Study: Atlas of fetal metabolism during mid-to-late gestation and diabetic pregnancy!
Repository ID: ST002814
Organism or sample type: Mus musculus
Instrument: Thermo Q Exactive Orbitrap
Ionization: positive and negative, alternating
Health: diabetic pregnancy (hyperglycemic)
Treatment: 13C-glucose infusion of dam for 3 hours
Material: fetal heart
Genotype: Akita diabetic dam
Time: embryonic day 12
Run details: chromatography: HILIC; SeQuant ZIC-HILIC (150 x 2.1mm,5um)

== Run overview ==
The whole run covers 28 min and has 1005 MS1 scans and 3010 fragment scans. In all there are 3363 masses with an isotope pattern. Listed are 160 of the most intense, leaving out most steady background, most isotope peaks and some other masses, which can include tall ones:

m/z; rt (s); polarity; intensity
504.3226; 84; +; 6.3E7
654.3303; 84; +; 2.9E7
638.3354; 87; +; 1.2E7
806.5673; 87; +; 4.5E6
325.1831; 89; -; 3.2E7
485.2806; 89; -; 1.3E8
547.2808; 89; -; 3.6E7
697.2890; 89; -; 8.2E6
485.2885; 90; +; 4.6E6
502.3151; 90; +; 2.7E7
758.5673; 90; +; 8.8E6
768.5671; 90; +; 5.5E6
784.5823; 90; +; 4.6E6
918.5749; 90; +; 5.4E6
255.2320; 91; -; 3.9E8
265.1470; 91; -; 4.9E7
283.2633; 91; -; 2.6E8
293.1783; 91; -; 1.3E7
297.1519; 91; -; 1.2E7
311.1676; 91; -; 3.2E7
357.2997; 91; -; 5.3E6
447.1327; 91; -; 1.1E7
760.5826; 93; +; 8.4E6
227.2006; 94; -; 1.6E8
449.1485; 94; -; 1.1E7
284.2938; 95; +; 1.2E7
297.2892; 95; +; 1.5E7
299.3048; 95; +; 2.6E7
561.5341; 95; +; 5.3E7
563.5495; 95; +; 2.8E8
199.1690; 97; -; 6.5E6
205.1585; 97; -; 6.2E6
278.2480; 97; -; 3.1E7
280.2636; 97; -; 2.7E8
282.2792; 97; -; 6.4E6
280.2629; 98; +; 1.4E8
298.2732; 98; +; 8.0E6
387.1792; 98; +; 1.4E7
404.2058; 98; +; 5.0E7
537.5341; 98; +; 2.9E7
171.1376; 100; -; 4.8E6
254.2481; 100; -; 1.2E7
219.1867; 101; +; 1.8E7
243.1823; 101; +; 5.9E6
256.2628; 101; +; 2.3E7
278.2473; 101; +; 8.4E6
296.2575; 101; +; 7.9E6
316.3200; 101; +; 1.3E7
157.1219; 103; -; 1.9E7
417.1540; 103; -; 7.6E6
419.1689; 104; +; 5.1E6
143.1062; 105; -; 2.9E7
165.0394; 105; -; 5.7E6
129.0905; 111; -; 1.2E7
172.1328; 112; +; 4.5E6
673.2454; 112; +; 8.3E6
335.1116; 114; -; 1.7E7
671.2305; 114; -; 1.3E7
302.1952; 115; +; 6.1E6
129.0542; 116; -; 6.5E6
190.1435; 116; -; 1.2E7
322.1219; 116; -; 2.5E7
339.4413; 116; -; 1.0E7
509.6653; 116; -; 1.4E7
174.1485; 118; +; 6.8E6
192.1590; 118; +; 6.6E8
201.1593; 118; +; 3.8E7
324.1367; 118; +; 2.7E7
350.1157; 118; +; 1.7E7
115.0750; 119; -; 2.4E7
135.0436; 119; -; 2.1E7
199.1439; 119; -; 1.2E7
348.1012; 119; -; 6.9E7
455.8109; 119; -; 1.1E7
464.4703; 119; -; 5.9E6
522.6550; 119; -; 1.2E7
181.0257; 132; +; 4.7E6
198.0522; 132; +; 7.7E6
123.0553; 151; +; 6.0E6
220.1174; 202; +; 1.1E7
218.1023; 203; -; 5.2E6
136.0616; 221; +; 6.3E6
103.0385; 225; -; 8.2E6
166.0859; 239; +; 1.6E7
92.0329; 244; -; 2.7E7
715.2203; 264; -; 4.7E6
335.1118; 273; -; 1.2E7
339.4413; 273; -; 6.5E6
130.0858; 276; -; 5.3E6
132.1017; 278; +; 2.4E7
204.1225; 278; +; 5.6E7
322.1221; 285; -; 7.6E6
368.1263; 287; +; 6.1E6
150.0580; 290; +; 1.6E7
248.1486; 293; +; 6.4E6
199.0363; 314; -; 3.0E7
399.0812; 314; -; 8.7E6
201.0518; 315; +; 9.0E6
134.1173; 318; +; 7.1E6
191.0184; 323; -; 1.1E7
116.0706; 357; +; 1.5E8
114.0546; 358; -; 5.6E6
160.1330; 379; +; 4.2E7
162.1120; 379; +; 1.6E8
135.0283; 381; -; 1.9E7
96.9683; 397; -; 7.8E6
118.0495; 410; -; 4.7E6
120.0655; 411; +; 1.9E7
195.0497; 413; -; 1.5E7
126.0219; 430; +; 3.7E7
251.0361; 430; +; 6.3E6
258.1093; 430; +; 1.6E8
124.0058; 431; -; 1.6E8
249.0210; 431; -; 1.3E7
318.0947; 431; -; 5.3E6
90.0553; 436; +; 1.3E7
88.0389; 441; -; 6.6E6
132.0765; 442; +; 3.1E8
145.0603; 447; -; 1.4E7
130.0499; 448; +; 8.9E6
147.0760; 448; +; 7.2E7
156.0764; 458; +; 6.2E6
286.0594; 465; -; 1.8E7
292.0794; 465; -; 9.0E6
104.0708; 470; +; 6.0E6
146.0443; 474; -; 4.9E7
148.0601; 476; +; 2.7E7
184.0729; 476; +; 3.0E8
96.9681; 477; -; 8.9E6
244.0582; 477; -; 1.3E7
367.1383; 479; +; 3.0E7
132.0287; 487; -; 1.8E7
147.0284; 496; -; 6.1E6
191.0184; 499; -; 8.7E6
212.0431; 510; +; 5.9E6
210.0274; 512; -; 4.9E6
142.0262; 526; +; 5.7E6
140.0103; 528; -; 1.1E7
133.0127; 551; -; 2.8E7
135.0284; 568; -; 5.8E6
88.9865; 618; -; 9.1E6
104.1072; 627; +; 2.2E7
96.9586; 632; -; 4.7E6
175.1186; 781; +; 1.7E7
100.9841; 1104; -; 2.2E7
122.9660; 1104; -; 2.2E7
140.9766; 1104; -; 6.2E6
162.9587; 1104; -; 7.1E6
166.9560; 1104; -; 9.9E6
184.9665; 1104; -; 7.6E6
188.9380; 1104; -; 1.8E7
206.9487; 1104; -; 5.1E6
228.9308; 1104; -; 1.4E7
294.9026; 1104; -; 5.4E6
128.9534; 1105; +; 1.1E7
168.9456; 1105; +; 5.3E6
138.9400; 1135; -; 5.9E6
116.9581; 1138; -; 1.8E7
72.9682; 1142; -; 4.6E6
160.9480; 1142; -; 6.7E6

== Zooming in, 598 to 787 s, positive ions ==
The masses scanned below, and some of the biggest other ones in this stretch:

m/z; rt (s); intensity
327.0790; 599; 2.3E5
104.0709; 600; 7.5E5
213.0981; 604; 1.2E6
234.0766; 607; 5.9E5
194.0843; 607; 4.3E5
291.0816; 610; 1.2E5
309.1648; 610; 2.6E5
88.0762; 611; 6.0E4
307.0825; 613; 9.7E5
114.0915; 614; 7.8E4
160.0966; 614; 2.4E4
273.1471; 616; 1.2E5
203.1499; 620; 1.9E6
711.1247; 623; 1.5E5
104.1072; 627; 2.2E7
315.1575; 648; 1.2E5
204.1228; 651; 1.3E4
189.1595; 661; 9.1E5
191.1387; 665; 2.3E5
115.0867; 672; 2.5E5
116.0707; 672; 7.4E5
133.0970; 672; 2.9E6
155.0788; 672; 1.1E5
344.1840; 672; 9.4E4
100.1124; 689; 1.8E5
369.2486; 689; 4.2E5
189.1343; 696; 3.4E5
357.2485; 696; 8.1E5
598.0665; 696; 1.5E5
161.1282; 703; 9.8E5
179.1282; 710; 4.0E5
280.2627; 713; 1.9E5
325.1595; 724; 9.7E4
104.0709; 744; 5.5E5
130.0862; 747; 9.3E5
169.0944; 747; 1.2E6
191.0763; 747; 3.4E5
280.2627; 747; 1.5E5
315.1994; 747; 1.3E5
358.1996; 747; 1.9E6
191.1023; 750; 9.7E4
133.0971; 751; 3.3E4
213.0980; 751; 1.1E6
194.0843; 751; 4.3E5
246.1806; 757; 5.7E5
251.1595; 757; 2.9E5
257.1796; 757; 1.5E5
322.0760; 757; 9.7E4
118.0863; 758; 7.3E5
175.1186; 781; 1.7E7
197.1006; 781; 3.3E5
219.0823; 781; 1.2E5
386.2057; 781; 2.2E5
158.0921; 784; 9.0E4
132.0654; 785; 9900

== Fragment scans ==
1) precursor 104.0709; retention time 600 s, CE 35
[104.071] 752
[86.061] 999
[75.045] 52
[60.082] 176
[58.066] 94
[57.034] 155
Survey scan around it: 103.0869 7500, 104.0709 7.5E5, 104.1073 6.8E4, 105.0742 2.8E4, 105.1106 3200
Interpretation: Tentatively 3-aminoisobutanoic acid, CC(CN)C(=O)O (C4H9NO2, [M+H]+).
Possible structures for C4H9NO2 [M+H]+ (probability):
3-aminoisobutanoic acid, CC(CN)C(=O)O, p=0.62
not listed, p=0.38
Peak formulas, by exact mass:
104.071 = C4H10NO2+ (precursor)
86.061 = C4H8NO+ loss of H2O
75.045 = C3H7O2+ loss of CH3N
60.082 = C3H10N+ loss of CO2
58.066 = C3H8N+ loss of CH2O2
57.034 = C3H5O+ loss of CH5NO

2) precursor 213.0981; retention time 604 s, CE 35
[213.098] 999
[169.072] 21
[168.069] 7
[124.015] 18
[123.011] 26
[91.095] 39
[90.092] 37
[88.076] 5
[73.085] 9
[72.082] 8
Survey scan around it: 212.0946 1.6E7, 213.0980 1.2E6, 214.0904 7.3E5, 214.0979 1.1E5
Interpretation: Composition C7H18NO4S+; not identified further. The selected precursor is its M+1 isotope peak.

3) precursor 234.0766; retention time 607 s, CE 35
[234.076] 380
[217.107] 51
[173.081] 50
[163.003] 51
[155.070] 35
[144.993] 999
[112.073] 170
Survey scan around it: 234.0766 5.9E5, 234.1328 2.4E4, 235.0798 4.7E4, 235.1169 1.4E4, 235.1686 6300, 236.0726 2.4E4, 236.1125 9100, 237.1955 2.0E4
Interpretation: Tentatively C[N+](C)(CCO)CCCS(=O)(=O)[O-] (C7H17NO4S, [M+Na]+). Likely class: Organic sulfonic acids and derivatives.
Possible structures for C7H17NO4S [M+Na]+ (probability):
C[N+](C)(CCO)CCCS(=O)(=O)[O-], p=0.59
not listed, p=0.41
Peak formulas, by exact mass:
234.076 = C7H17NNaO4S+ (precursor)
163.003 = C3H8NaO4S+ loss of C4H9N
144.993 = C3H6NaO3S+ loss of C4H11NO
112.073 = C4H11NNaO+ loss of C3H6O3S

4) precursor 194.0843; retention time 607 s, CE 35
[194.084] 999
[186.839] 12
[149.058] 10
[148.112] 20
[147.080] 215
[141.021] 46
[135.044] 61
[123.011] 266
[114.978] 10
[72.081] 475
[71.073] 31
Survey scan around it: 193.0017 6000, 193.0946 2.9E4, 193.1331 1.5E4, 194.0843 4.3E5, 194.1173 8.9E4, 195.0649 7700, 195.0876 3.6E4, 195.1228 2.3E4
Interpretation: Ion formula probably C7H16NO3S+.
Peak formulas, by exact mass:
194.084 = C7H16NO3S+ (precursor)
123.011 = C3H7O3S+ loss of C4H9N
72.081 = C4H10N+ loss of C3H6O3S

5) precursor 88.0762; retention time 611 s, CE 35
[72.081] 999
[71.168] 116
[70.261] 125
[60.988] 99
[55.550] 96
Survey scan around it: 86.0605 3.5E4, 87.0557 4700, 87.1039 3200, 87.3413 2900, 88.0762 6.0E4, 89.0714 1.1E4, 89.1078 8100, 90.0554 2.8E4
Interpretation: Ion formula probably C4H10NO+.

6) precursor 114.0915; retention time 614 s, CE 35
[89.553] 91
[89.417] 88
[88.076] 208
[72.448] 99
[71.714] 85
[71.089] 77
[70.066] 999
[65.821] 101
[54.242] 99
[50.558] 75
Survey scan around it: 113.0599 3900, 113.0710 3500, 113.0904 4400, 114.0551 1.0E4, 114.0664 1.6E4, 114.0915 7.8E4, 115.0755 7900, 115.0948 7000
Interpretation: Ion formula probably C6H12NO+.
Possible structures for C6H11NO [M+H]+ (probability):
2,4,5-trimethyl-2,5-dihydro-1,3-oxazole, CC1=NC(C)OC1C, p=0.14
not listed, p=0.86
Peak formulas, by exact mass:
88.076 = C4H10NO+ loss of C2H2
70.066 = C4H8N+ loss of C2H4O

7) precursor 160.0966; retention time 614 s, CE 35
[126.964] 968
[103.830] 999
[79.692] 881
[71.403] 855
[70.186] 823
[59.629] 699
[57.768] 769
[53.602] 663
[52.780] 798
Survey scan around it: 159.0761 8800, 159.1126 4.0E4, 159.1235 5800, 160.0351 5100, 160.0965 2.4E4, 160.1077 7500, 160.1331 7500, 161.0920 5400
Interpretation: Composition C7H14NO3+; not identified further. A better scan would help confirm this. Some main peaks are unassigned, so the spectrum may be mixed.

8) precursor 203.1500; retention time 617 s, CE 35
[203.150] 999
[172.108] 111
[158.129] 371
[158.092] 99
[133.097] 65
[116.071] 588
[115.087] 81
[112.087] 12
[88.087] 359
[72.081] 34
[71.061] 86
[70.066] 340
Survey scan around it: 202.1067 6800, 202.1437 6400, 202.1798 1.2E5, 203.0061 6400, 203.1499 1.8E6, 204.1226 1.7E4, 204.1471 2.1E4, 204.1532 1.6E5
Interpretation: Tentatively Symmetric dimethylarginine, CN=C(NC)NCCCC(N)C(=O)O (C8H18N4O2, [M+H]+). Likely class: Carboxylic acids and derivatives.
Possible structures for C8H18N4O2 [M+H]+ (probability):
Symmetric dimethylarginine, CN=C(NC)NCCCC(N)C(=O)O, p=0.53
N,N-dimethylarginine, [H]N=C(NCCCC(N)C(=O)O)N(C)C, p=0.12
not listed, p=0.35
Peak formulas, by exact mass:
203.150 = C8H19N4O2+ (precursor)
172.108 = C7H14N3O2+ loss of CH5N
158.129 = C7H16N3O+ loss of CH3NO
158.092 = C6H12N3O2+ loss of C2H7N
133.097 = C5H13N2O2+ loss of C3H6N2
116.071 = C5H10NO2+ loss of C3H9N3
115.087 = C5H11N2O+ loss of C3H8N2O
88.087 = C3H10N3+ loss of C5H9NO2
72.081 = C4H10N+ loss of C4H9N3O2
71.061 = C3H7N2+ loss of C5H12N2O2
70.066 = C4H8N+ loss of C4H11N3O2

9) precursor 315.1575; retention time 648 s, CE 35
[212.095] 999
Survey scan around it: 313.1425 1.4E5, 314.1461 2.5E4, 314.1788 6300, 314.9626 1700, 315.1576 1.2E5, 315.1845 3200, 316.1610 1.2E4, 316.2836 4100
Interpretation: Ranked ion formulas (unconfirmed): C13H24N4O3P+ 0.18. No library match.

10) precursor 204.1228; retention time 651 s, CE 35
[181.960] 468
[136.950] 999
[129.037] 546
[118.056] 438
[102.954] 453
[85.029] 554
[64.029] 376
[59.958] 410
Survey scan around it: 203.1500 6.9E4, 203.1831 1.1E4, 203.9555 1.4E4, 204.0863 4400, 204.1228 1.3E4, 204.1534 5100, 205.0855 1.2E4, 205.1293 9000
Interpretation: Ion formula probably C9H18NO4+. Some main peaks are unassigned, so the spectrum may be mixed. The spectrum may be mixed.

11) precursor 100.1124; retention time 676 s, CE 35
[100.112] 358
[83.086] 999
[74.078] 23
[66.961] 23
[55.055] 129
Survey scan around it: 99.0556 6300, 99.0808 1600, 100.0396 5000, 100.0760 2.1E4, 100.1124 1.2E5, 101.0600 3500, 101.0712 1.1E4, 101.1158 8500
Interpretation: Composition C6H14N+; not identified further. A better scan would help confirm this.
Peak formulas, by exact mass:
100.112 = C6H14N+ (precursor)
83.086 = C6H11+ loss of NH3
55.055 = C4H7+ loss of C2H7N

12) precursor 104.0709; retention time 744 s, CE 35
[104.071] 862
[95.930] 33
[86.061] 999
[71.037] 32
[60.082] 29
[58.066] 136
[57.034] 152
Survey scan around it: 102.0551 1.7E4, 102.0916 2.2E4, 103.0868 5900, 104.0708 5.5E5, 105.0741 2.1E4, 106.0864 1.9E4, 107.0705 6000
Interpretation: Tentatively 3-aminoisobutanoic acid, CC(CN)C(=O)O (C4H9NO2, [M+H]+).
Possible structures for C4H9NO2 [M+H]+ (probability):
3-aminoisobutanoic acid, CC(CN)C(=O)O, p=0.62
not listed, p=0.38
Peak formulas, by exact mass:
104.071 = C4H10NO2+ (precursor)
86.061 = C4H8NO+ loss of H2O
58.066 = C3H8N+ loss of CH2O2
57.034 = C3H5O+ loss of CH5NO

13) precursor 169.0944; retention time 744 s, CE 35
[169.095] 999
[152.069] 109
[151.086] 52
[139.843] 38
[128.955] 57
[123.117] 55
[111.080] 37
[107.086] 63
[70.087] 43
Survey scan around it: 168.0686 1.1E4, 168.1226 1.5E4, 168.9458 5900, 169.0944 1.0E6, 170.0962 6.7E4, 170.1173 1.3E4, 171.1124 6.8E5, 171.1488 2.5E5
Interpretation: Composition C6H14N2NaO2+; not identified further. A better scan would help confirm this.

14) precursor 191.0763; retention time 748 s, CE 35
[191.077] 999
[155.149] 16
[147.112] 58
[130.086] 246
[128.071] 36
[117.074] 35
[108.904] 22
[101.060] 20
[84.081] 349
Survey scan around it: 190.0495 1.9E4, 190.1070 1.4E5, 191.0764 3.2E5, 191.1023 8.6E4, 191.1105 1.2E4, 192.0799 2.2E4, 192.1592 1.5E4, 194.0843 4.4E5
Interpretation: Elutes with scan 13, and together they fit one molecule, C6H14N2O2, as [M+Na]+ there and [M+2Na-H]+ here. Without that clue: No confident formula. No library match.

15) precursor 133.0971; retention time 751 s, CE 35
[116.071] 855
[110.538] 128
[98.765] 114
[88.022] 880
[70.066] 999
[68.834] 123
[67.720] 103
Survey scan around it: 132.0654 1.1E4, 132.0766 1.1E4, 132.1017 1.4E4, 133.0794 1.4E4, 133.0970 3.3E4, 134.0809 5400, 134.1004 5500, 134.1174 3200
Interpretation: [M+H]+ of C5H12N2O2, probably Ornithine, NCCCC(N)C(=O)O. Likely class: Carboxylic acids and derivatives.
Possible structures for C5H12N2O2 [M+H]+ (probability):
Ornithine, NCCCC(N)C(=O)O, p=0.79
not listed, p=0.21
Peak formulas, by exact mass:
116.071 = C5H10NO2+ loss of NH3
70.066 = C4H8N+ loss of CH5NO2

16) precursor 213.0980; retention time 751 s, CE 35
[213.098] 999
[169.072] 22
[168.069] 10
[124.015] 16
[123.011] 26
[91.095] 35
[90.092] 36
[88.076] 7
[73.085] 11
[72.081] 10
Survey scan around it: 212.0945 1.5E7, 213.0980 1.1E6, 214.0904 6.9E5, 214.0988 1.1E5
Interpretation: Composition C7H18NO4S+; not identified further. Likely class: Organic sulfonic acids and derivatives. The selected precursor is its M+1 isotope peak.

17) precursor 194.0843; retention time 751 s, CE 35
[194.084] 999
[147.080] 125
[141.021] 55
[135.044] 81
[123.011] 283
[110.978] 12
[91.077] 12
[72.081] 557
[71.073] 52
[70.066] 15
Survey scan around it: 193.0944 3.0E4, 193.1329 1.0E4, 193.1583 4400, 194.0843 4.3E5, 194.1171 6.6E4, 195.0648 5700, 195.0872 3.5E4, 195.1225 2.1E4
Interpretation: Ion formula probably C7H16NO3S+.
Peak formulas, by exact mass:
194.084 = C7H16NO3S+ (precursor)
123.011 = C3H7O3S+ loss of C4H9N
72.081 = C4H10N+ loss of C3H6O3S

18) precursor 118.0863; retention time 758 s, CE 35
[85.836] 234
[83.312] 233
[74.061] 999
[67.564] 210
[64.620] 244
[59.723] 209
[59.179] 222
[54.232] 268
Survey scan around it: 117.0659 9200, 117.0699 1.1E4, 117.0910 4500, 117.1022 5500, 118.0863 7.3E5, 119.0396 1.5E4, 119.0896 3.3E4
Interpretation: Composition C5H12NO2+; not identified further. A better scan would help confirm this. Some main peaks are unassigned, so the spectrum may be mixed.

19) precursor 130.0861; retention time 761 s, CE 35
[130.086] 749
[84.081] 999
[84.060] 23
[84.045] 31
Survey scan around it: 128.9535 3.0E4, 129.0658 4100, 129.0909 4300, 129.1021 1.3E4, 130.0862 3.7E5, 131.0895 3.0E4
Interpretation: Likely formula C6H11NO2 ([M+H]+, ion C6H12NO2+). Likely class: Carboxylic acids and derivatives.
Possible structures for C6H11NO2 [M+H]+ (probability):
cycloleucine, NC1(C(=O)O)CCCC1, p=0.32
not listed, p=0.68
Peak formulas, by exact mass:
130.086 = C6H12NO2+ (precursor)
84.081 = C5H10N+ loss of CH2O2

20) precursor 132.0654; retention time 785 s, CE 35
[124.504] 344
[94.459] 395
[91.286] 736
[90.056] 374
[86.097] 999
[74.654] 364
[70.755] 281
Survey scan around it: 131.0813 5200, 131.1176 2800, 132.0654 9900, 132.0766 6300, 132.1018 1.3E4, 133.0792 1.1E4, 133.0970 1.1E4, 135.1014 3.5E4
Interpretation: Likely formula C5H9NO3 ([M+H]+, ion C5H10NO3+). Some main peaks are unassigned, so the spectrum may be mixed. The spectrum may be mixed.

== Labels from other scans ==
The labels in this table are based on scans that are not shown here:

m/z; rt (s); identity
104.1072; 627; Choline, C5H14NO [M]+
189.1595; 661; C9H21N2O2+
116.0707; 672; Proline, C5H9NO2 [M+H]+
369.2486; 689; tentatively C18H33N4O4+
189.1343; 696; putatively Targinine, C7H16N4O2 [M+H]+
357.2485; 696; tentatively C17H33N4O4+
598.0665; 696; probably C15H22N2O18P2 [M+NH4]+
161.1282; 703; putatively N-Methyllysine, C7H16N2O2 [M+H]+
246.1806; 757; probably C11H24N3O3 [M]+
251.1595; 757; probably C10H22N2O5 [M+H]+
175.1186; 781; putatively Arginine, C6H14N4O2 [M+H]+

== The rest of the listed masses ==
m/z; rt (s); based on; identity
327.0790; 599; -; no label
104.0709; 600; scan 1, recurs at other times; tentatively 3-aminoisobutanoic acid, C4H9NO2 [M+H]+ (perhaps background, or a peak's tail)
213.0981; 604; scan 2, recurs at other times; perhaps an isotope peak of C7H18NO4S+ (perhaps background, or a peak's tail)
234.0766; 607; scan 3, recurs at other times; tentatively C[N+](C)(CCO)CCCS(=O)(=O)[O-], C7H17NO4S [M+Na]+, usually a lab contaminant (perhaps background, or a peak's tail)
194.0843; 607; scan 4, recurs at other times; tentatively C7H16NO3S+ (perhaps background, or a peak's tail)
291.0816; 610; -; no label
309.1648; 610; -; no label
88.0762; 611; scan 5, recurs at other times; tentatively C4H10NO+ (perhaps background, or a peak's tail)
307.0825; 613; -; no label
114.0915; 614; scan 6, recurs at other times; tentatively C6H12NO+ (perhaps background, or a peak's tail)
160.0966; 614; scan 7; probably C7H14NO3+ (the spectrum may be mixed)
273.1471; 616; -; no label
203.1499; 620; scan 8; tentatively Symmetric dimethylarginine, C8H18N4O2 [M+H]+
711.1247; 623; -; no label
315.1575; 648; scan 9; no label
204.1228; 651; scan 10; tentatively C9H18NO4+ (the spectrum may be mixed)
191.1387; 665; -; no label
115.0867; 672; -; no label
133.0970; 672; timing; probably [M+NH4]+ of the molecule that gives 116.0707 (Proline)
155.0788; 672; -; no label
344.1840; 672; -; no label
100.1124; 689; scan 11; probably C6H14N+
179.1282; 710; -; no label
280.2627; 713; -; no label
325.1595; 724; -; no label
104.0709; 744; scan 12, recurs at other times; tentatively 3-aminoisobutanoic acid, C4H9NO2 [M+H]+ (perhaps background, or a peak's tail)
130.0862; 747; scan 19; probably C6H11NO2 [M+H]+
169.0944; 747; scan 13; probably C6H14N2NaO2+, which with 191.0763 and 315.1994 fits [M+Na]+ of C6H14N2O2
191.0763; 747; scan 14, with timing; probably [M+2Na-H]+ of the molecule that gives 169.0944 (C6H14N2O2)
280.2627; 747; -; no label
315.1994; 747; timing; probably [2M+Na]+ of the molecule that gives 169.0944 (C6H14N2O2)
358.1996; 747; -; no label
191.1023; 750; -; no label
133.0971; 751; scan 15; likely Ornithine, C5H12N2O2 [M+H]+
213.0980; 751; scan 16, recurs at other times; perhaps an isotope peak of C7H18NO4S+ (perhaps background, or a peak's tail)
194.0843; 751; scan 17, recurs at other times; tentatively C7H16NO3S+ (perhaps background, or a peak's tail)
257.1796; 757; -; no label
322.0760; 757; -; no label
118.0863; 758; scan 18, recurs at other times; probably C5H12NO2+ (the spectrum may be mixed) (perhaps background, or a peak's tail)
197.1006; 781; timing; probably [M+Na]+ of the molecule that gives 175.1186 (putatively Arginine)
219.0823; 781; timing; probably [M+2Na-H]+ of the molecule that gives 175.1186 (putatively Arginine)
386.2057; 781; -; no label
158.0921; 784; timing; probably [M+H-NH3]+ of the molecule that gives 175.1186 (putatively Arginine)
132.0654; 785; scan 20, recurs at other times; probably C5H9NO3 [M+H]+ (the spectrum may be mixed) (perhaps background, or a peak's tail)

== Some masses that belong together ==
- At 672 s, 2 masses probably come from one molecule, Proline (C5H9NO2): 116.0707 [M+H]+ and 133.0970 [M+NH4]+.
- At 747 s, 3 masses probably come from one molecule, C6H14N2O2: 169.0944 [M+Na]+, 191.0763 [M+2Na-H]+ and 315.1994 [2M+Na]+.
- At 781 s, 4 masses probably come from one molecule, putatively Arginine (C6H14N4O2): 175.1186 [M+H]+, 197.1006 [M+Na]+, 219.0823 [M+2Na-H]+ and 158.0921 [M+H-NH3]+.